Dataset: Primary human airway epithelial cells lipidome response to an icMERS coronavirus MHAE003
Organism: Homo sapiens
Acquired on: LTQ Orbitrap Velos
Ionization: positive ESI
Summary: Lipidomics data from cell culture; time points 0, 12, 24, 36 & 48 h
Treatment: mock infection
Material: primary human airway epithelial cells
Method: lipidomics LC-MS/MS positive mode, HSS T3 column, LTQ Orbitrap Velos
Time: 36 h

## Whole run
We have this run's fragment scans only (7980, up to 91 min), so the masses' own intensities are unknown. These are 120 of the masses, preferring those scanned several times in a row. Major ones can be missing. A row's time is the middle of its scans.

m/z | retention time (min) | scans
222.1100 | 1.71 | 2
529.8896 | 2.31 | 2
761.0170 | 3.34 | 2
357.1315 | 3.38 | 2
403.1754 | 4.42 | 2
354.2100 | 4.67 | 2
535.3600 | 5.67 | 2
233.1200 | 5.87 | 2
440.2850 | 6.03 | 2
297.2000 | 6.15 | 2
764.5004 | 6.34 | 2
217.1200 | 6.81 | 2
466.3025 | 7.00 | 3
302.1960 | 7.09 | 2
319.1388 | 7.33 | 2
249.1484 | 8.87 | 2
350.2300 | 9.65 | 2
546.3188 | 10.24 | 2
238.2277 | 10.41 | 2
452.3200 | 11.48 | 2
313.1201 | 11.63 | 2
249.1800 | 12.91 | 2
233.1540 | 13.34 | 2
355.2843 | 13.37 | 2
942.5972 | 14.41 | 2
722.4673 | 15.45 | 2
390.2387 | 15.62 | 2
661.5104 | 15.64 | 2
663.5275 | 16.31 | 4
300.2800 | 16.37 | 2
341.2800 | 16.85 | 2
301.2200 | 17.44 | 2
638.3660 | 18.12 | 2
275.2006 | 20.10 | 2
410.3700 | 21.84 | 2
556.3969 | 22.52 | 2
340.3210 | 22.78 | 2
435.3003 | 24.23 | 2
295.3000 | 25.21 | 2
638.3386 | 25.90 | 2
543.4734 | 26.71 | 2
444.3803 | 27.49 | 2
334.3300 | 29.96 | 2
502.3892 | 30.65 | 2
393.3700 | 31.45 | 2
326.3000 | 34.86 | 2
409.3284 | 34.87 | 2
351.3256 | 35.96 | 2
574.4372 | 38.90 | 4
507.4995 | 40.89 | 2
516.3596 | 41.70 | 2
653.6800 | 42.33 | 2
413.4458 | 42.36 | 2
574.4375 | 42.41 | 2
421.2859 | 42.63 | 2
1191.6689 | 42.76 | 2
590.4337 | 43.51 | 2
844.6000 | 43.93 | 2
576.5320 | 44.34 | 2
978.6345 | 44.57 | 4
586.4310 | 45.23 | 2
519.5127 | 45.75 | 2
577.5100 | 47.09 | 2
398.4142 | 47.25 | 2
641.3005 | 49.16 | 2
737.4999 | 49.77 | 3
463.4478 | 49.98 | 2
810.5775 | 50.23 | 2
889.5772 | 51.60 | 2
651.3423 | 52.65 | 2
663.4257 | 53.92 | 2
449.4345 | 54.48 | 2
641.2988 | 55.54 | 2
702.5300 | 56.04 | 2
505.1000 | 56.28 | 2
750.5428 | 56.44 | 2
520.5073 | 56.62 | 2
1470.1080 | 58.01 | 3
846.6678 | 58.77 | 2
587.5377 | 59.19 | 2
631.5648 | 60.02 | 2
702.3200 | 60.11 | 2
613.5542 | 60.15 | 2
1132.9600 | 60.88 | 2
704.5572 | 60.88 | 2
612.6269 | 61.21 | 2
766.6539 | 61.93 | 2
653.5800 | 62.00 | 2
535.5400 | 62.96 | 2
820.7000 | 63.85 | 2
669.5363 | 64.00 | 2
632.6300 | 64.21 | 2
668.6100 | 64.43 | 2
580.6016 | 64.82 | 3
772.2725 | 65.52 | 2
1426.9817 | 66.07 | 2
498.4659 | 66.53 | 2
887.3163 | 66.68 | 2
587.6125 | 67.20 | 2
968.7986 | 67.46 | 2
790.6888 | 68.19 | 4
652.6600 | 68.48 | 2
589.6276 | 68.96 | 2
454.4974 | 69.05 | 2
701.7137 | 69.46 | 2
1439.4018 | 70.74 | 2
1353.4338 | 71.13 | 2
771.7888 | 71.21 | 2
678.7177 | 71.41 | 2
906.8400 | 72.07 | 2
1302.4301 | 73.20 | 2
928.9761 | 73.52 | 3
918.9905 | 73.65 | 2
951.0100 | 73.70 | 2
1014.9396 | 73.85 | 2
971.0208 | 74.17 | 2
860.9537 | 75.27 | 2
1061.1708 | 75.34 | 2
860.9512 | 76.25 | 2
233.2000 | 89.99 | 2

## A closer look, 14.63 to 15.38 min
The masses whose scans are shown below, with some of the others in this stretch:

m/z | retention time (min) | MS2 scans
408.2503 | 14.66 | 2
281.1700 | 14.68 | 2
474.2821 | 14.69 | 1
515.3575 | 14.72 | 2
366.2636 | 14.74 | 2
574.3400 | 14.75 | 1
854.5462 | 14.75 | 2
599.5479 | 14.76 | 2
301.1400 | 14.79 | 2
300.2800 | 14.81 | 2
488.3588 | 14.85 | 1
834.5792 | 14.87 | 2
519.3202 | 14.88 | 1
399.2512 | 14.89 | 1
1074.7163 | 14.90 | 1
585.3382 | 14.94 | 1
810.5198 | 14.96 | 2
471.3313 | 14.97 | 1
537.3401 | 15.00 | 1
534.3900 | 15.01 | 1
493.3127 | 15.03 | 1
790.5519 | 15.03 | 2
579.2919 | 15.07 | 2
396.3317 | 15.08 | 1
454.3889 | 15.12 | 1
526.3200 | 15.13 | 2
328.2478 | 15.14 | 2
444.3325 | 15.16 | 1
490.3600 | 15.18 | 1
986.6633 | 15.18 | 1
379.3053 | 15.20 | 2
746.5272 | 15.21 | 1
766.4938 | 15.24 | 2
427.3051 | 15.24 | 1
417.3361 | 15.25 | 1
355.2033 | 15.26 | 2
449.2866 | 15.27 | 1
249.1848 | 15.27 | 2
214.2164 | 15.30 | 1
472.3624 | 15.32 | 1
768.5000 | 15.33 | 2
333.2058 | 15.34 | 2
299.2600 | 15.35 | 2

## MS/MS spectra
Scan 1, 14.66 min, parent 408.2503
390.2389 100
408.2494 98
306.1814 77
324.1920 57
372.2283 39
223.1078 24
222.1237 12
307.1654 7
Ion formula probably C21H34N3O5+.
Fragment ions: m/z 222.1237 C11H16N3O2+ | m/z 223.1078 C11H15N2O3+ | m/z 306.1814 C16H24N3O3+ | m/z 307.1654 C16H23N2O4+ | m/z 324.1920 C16H26N3O4+ loss of C5H8O | m/z 372.2283 C21H30N3O3+ loss of 2 H2O | m/z 390.2389 C21H32N3O4+ loss of H2O | m/z 408.2494 C21H34N3O5+ (precursor)

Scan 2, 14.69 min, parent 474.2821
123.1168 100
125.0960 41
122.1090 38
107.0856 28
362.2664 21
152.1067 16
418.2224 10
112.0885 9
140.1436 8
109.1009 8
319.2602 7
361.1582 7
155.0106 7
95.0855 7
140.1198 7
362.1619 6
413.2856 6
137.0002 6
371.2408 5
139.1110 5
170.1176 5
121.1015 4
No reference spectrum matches. Formula candidates: C25H41NNaO6+ 0.10. By mass alone: 140.1436 C9H18N+, 123.1168 C9H15+, 109.1009 C8H13+, 107.0856 C8H11+, 95.0855 C7H11+.

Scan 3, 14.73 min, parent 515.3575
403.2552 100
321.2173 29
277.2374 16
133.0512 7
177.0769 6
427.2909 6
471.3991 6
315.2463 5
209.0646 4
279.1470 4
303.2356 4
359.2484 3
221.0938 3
The ion is C28H51O8+. This scan alone may not settle the call. Much of the strong signal is not assigned to this ion.

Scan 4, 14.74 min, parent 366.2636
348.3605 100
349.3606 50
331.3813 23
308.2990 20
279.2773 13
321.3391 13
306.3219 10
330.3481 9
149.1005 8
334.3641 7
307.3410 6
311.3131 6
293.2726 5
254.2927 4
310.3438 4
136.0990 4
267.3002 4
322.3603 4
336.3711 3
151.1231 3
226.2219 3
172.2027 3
The ion is C21H36NO4+. This scan alone may not settle the call. Much of the strong signal is not assigned to this ion.

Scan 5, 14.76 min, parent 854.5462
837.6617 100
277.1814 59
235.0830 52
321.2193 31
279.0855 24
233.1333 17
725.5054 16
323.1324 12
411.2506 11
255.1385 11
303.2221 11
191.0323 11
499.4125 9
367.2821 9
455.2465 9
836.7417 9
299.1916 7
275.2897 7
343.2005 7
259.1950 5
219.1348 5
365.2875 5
The ion is C42H80NO16+. This scan alone may not settle the call.
Fragment ions: m/z 233.1333 C18H17+ | m/z 235.0830 C12H13NO4+• | m/z 255.1385 C17H19O2+ | m/z 277.1814 C17H25O3+ | m/z 279.0855 C14H15O6+ | m/z 321.2193 C23H29O+ | m/z 323.1324 C13H23O9+ | m/z 365.2875 C19H41O6+ | m/z 367.2821 C22H39O4+ | m/z 411.2506 C26H35O4+ | m/z 455.2465 C20H39O11+ | m/z 725.5054 C37H73O13+

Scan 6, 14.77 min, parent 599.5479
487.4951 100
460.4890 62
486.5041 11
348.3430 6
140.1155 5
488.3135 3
The ion is C35H67N8+. This scan alone may not settle the call.

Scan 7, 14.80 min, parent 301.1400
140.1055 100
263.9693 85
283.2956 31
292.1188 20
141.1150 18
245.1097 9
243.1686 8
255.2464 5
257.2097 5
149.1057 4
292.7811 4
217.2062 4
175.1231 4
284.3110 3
Ion formula probably C16H22NaO4+. This scan alone may not settle the call. Much of the strong signal is not assigned to this ion.

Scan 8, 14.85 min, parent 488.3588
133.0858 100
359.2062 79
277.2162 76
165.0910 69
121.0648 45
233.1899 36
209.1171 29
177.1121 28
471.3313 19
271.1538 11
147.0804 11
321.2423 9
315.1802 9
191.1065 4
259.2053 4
Likely CC(C)(C)CC(C)(C)c1ccc(OCCOCCOCCOCCOCCOCCO)cc1 (C26H46O7, [M+NH4]+). Likely class: Benzene and substituted derivatives.
Ranked candidates for C26H46O7 [M+NH4]+: 0.73 CC(C)(C)CC(C)(C)c1ccc(OCCOCCOCCOCCOCCOCCO)cc1 | 0.27 something else
Fragment ions: m/z 121.0648 C8H9O+ | m/z 147.0804 C10H11O+ | m/z 165.0910 C10H13O2+ | m/z 191.1065 C12H15O2+ | m/z 209.1171 C12H17O3+ | m/z 233.1899 C16H25O+ (*CCOc1ccc(C(C)(C)CC(C)(C)C)cc1) | m/z 259.2053 C18H27O+ | m/z 271.1538 C14H23O5+ | m/z 315.1802 C16H27O6+ | m/z 359.2062 C18H31O7+ (*c1ccc(OCCOCCOCCOCCOCCOCCO)cc1) | m/z 471.3313 C26H47O7+ loss of NH3

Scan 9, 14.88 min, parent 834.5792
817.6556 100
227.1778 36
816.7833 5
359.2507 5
Ion formula probably C40H84NO16+. This scan alone may not settle the call. Much of the strong signal is not assigned to this ion.

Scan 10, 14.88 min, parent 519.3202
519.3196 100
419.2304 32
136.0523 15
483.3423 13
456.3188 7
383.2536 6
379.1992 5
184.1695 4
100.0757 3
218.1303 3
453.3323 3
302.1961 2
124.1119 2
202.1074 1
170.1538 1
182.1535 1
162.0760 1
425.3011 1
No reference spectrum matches. No formula scored well. Losses from the precursor: HCl to 483.3423. By mass alone: 124.1119 C8H14N+.

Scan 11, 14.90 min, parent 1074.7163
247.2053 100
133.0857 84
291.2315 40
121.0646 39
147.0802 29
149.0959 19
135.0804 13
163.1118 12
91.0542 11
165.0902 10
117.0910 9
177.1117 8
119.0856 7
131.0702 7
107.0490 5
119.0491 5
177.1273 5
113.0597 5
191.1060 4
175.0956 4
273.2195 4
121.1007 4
Ion formula probably C53H104NO20+.
Ranked candidates for C53H100O20 [M+NH4]+: 0.44 CCCCCCCCCc1ccc(OCCOCCOCCOCCOCCOCCOCCOCCOCCOCCOCCOCCOCCOCCOCCOCCOCCOCCOCCO)cc1 | 0.56 something else
Fragment ions: m/z 91.0542 C7H7+ | m/z 107.0490 C7H7O+ | m/z 113.0597 C6H9O2+ | m/z 117.0910 C6H13O2+ | m/z 119.0491 C8H7O+ | m/z 119.0856 C9H11+ | m/z 121.0646 C8H9O+ | m/z 131.0702 C6H11O3+ | m/z 133.0857 C6H13O3+ | m/z 135.0804 C9H11O+ | m/z 147.0802 C10H11O+ | m/z 149.0959 C10H13O+ | m/z 163.1118 C11H15O+ | m/z 165.0902 C10H13O2+ | m/z 175.0956 C8H15O4+ | m/z 177.1117 C8H17O4+ | m/z 177.1273 C12H17O+ | m/z 191.1060 C12H15O2+ | m/z 247.2053 C17H27O+ | m/z 291.2315 C19H31O2+

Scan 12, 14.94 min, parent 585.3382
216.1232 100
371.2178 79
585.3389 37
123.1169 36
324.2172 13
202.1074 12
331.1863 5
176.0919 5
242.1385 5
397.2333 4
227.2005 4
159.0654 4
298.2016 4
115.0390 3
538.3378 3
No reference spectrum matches. Formula candidates: C29H49N2O10+ 0.10. By mass alone: 123.1169 C9H15+.

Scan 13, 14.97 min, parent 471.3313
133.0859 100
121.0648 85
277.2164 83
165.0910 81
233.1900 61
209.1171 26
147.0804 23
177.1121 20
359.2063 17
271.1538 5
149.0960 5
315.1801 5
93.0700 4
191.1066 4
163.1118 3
[M+H]+ of C26H46O7; best candidate, uncertain: CC(C)(C)CC(C)(C)c1ccc(OCCOCCOCCOCCOCCOCCO)cc1. Likely class: Benzene and substituted derivatives.
Ranked candidates for C26H46O7 [M+H]+: 0.67 CC(C)(C)CC(C)(C)c1ccc(OCCOCCOCCOCCOCCOCCO)cc1 | 0.33 something else
Fragment ions: m/z 121.0648 C8H9O+ | m/z 147.0804 C10H11O+ | m/z 149.0960 C10H13O+ | m/z 165.0910 C10H13O2+ | m/z 209.1171 C12H17O3+ | m/z 233.1900 C16H25O+ | m/z 271.1538 C14H23O5+ | m/z 277.2164 C18H29O2+ | m/z 315.1801 C16H27O6+ | m/z 359.2063 C18H31O7+

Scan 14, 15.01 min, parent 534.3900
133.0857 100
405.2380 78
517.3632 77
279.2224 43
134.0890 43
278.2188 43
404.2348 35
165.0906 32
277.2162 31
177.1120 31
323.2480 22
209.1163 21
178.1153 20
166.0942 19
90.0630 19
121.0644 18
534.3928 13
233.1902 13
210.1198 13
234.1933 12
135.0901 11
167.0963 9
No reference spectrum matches. No formula scored well. Losses from the precursor: NH3 to 517.3632.

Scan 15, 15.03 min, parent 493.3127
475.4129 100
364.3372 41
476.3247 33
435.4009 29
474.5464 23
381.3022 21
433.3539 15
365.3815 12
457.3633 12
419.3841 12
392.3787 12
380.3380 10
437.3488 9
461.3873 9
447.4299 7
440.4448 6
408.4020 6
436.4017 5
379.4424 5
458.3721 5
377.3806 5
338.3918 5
Elutes with scan 13, and the two masses fit one molecule, C26H46O7, as [M+H]+ there and [M+Na]+ here. That would make the ion C26H46NaO7+.

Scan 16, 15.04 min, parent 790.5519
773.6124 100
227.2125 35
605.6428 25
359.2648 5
Ion formula probably C38H80NO15+. This scan alone may not settle the call. Much of the strong signal is not assigned to this ion.

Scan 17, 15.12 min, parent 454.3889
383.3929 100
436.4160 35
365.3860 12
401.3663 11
Ion formula probably C27H52NO4+. This scan alone may not settle the call. Much of the strong signal is not assigned to this ion.

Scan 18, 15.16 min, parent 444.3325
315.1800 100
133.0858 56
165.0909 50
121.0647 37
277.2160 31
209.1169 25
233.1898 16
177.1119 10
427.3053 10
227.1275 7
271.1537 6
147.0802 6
Likely CC(C)(C)CC(C)(C)c1ccc(OCCOCCOCCOCCOCCO)cc1 (C24H42O6, [M+NH4]+).
Ranked candidates for C24H42O6 [M+NH4]+: 0.71 CC(C)(C)CC(C)(C)c1ccc(OCCOCCOCCOCCOCCO)cc1 | 0.04 CCCCCC(C)(C)c1ccc(OCCOCCOCCOCCOCCO)cc1 | 0.25 something else
Fragment ions: m/z 121.0647 C8H9O+ | m/z 147.0802 C10H11O+ | m/z 165.0909 C10H13O2+ | m/z 209.1169 C12H17O3+ | m/z 227.1275 C12H19O4+ | m/z 233.1898 C16H25O+ (*CCOc1ccc(C(C)(C)CC(C)(C)C)cc1) | m/z 271.1537 C14H23O5+ | m/z 315.1800 C16H27O6+ (*c1ccc(OCCOCCOCCOCCOCCO)cc1) | m/z 427.3053 C24H43O6+ loss of NH3

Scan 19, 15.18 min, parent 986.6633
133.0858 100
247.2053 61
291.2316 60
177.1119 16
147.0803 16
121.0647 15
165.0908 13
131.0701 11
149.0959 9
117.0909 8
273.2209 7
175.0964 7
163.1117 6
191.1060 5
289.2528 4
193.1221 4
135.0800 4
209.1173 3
[M+NH4]+ of C49H92O18; best candidate, uncertain: CCCCCCCCCc1ccc(OCCOCCOCCOCCOCCOCCOCCOCCOCCOCCOCCOCCOCCOCCOCCOCCOCCO)cc1.
Ranked candidates for C49H92O18 [M+NH4]+: 0.60 CCCCCCCCCc1ccc(OCCOCCOCCOCCOCCOCCOCCOCCOCCOCCOCCOCCOCCOCCOCCOCCOCCO)cc1 | 0.40 something else
Fragment ions: m/z 117.0909 C6H13O2+ | m/z 121.0647 C8H9O+ | m/z 131.0701 C6H11O3+ | m/z 133.0858 C6H13O3+ | m/z 147.0803 C10H11O+ | m/z 149.0959 C10H13O+ | m/z 163.1117 C11H15O+ | m/z 165.0908 C10H13O2+ | m/z 175.0964 C8H15O4+ | m/z 177.1119 C8H17O4+ | m/z 191.1060 C12H15O2+ | m/z 193.1221 C12H17O2+ | m/z 247.2053 C17H27O+ | m/z 273.2209 C19H29O+ | m/z 289.2528 C20H33O+ | m/z 291.2316 C19H31O2+

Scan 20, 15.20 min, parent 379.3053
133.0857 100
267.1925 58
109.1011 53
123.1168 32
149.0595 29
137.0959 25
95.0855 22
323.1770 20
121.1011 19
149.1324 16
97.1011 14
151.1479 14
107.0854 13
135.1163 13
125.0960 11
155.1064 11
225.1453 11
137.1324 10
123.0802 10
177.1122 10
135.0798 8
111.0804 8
Likely formula C20H42O6 ([M+H]+, ion C20H43O6+).
Ranked candidates for C20H42O6 [M+H]+: 0.38 2-[2-[2-[2-(2-decoxyethoxy)ethoxy]ethoxy]ethoxy]ethanol, CCCCCCCCCCOCCOCCOCCOCCOCCO | 0.03 CCCCCCC(C)CCOCCOCCOCCOCCOCCO | 0.59 something else
Fragment ions: m/z 95.0855 C7H11+ | m/z 97.1011 C7H13+ | m/z 107.0854 C8H11+ | m/z 109.1011 C8H13+ | m/z 111.0804 C7H11O+ | m/z 121.1011 C9H13+ | m/z 123.0802 C8H11O+ | m/z 123.1168 C9H15+ | m/z 125.0960 C8H13O+ | m/z 133.0857 C6H13O3+ | m/z 135.0798 C9H11O+ | m/z 135.1163 C10H15+ | m/z 137.0959 C9H13O+ | m/z 137.1324 C10H17+ | m/z 149.1324 C11H17+ | m/z 151.1479 C11H19+ | m/z 155.1064 C9H15O2+ | m/z 177.1122 C8H17O4+

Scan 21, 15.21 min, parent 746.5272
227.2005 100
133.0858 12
Tentatively CCCCCCCCCCCC(=O)OCCOCCOCCOCCOCCOCCOCCOCCOCCOCCOCCOCCO or a related isomer (C36H72O14, [M+NH4]+).
Fragment ions: m/z 133.0858 C6H13O3+ | m/z 227.2005 C14H27O2+

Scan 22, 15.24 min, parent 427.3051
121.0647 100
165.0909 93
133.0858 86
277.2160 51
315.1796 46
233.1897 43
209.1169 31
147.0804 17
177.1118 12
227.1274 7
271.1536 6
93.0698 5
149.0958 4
[M+H]+ of C24H42O6; best candidate, uncertain: CC(C)(C)CC(C)(C)c1ccc(OCCOCCOCCOCCOCCO)cc1.
Ranked candidates for C24H42O6 [M+H]+: 0.69 CC(C)(C)CC(C)(C)c1ccc(OCCOCCOCCOCCOCCO)cc1 | 0.04 CCCCCC(C)(C)c1ccc(OCCOCCOCCOCCOCCO)cc1 | 0.27 something else
Fragment ions: m/z 93.0698 C7H9+ | m/z 121.0647 C8H9O+ | m/z 147.0804 C10H11O+ | m/z 165.0909 C10H13O2+ | m/z 209.1169 C12H17O3+ | m/z 227.1274 C12H19O4+ | m/z 233.1897 C16H25O+ | m/z 271.1536 C14H23O5+ | m/z 277.2160 C18H29O2+ | m/z 315.1796 C16H27O6+

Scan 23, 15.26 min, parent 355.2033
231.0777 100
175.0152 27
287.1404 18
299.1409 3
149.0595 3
Ion formula probably C19H32O4P+.
Fragment ions: m/z 175.0152 C6H8O4P+ | m/z 231.0777 C10H16O4P+ | m/z 287.1404 C14H24O4P+ loss of C5H8

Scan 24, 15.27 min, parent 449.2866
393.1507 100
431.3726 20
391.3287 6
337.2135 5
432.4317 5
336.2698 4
Comes out with scan 22, and the two masses fit one molecule, C24H42O6, as [M+H]+ there and [M+Na]+ here. The ion is then C24H42NaO6+.

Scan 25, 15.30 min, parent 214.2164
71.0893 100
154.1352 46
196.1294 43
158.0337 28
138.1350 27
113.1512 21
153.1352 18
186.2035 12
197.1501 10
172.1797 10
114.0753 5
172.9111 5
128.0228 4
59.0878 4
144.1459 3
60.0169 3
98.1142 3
Ion formula probably C13H28NO+. Much of the strong signal is not assigned to this ion.

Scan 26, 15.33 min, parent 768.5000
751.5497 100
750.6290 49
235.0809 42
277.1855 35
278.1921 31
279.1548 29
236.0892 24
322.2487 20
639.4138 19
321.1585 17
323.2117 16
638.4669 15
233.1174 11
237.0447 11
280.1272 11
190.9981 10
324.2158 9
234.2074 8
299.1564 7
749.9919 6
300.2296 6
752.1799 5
Ion formula probably C38H72NO14+. What was isolated is the M+2 isotope of that ion.

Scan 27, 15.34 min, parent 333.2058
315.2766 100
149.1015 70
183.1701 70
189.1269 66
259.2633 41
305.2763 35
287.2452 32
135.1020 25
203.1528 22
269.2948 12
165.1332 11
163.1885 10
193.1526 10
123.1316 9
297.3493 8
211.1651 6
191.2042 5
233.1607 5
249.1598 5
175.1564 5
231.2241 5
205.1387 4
The ion is C20H29O4+. This scan alone may not settle the call. Much of the strong signal is not assigned to this ion.

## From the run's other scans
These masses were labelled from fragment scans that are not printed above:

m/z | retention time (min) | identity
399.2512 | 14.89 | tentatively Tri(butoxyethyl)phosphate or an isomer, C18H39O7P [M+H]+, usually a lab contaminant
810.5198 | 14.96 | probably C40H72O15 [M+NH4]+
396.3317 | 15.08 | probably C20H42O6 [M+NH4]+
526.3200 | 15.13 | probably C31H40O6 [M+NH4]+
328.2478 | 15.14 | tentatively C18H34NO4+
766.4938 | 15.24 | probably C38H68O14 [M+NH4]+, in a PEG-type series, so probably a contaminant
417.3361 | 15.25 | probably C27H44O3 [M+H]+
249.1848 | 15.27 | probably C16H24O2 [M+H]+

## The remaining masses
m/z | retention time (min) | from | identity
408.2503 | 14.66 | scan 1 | tentatively C21H34N3O5+
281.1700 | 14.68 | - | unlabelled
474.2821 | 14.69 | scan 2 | unlabelled
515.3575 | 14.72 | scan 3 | probably C28H51O8+ (the spectrum may be mixed)
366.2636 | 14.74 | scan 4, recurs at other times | probably C21H36NO4+ (the spectrum may be mixed) (perhaps background, or a peak's tail)
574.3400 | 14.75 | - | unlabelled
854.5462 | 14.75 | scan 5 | probably C42H80NO16+
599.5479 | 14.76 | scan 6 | probably C35H67N8+
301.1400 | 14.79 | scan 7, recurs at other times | tentatively C16H22NaO4+ (the spectrum may be mixed) (perhaps background, or a peak's tail)
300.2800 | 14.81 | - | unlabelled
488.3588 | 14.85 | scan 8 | likely CC(C)(C)CC(C)(C)c1ccc(OCCOCCOCCOCCOCCOCCO)cc1, C26H46O7 [M+NH4]+, usually a lab contaminant
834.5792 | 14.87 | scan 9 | tentatively C40H84NO16+ (the spectrum may be mixed)
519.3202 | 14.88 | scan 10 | unlabelled
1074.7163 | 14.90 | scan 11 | tentatively C53H104NO20+
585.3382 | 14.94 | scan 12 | unlabelled
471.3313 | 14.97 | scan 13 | tentatively CC(C)(C)CC(C)(C)c1ccc(OCCOCCOCCOCCOCCOCCO)cc1, C26H46O7 [M+H]+, usually a lab contaminant
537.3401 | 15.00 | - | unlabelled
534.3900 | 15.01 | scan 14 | unlabelled
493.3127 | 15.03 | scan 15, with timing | probably [M+Na]+ of the molecule that gives 471.3313 (C26H46O7), usually a lab contaminant
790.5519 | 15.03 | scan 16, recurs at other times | tentatively C38H80NO15+ (the spectrum may be mixed) (perhaps background, or a peak's tail)
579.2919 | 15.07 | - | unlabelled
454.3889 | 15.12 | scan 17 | tentatively C27H52NO4+ (the spectrum may be mixed)
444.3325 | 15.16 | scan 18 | likely CC(C)(C)CC(C)(C)c1ccc(OCCOCCOCCOCCOCCO)cc1, C24H42O6 [M+NH4]+, usually a lab contaminant
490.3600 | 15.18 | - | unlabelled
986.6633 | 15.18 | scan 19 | tentatively CCCCCCCCCc1ccc(OCCOCCOCCOCCOCCOCCOCCOCCOCCOCCOCCOCCOCCOCCOCCOCCOCCO)cc1, C49H92O18 [M+NH4]+, usually a lab contaminant
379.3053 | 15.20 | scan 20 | probably C20H42O6 [M+H]+
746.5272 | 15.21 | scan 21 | tentatively CCCCCCCCCCCC(=O)OCCOCCOCCOCCOCCOCCOCCOCCOCCOCCOCCOCCO or an isomer, C36H72O14 [M+NH4]+, usually a lab contaminant
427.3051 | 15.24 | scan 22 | tentatively CC(C)(C)CC(C)(C)c1ccc(OCCOCCOCCOCCOCCO)cc1, C24H42O6 [M+H]+, usually a lab contaminant
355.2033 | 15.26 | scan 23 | tentatively C19H32O4P+
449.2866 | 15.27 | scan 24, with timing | probably [M+Na]+ of the molecule that gives 427.3051 (tentatively CC(C)(C)CC(C)(C)c1ccc(OCCOCCOCCOCCOCCO)cc1), usually a lab contaminant
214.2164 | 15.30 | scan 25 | tentatively C13H28NO+ (the spectrum may be mixed)
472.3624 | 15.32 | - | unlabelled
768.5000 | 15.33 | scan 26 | perhaps an isotope peak of C38H72NO14+
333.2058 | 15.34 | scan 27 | probably C20H29O4+ (the spectrum may be mixed)
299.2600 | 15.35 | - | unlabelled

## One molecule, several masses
- At 14.97 min, 2 masses probably come from one molecule, tentatively CC(C)(C)CC(C)(C)c1ccc(OCCOCCOCCOCCOCCOCCO)cc1 (C26H46O7), usually a lab contaminant: 471.3313 [M+H]+ and 493.3127 [M+Na]+.
- At 15.24 min, 2 masses probably come from one molecule, tentatively CC(C)(C)CC(C)(C)c1ccc(OCCOCCOCCOCCOCCO)cc1 (C24H42O6), usually a lab contaminant: 427.3051 [M+H]+ and 449.2866 [M+Na]+.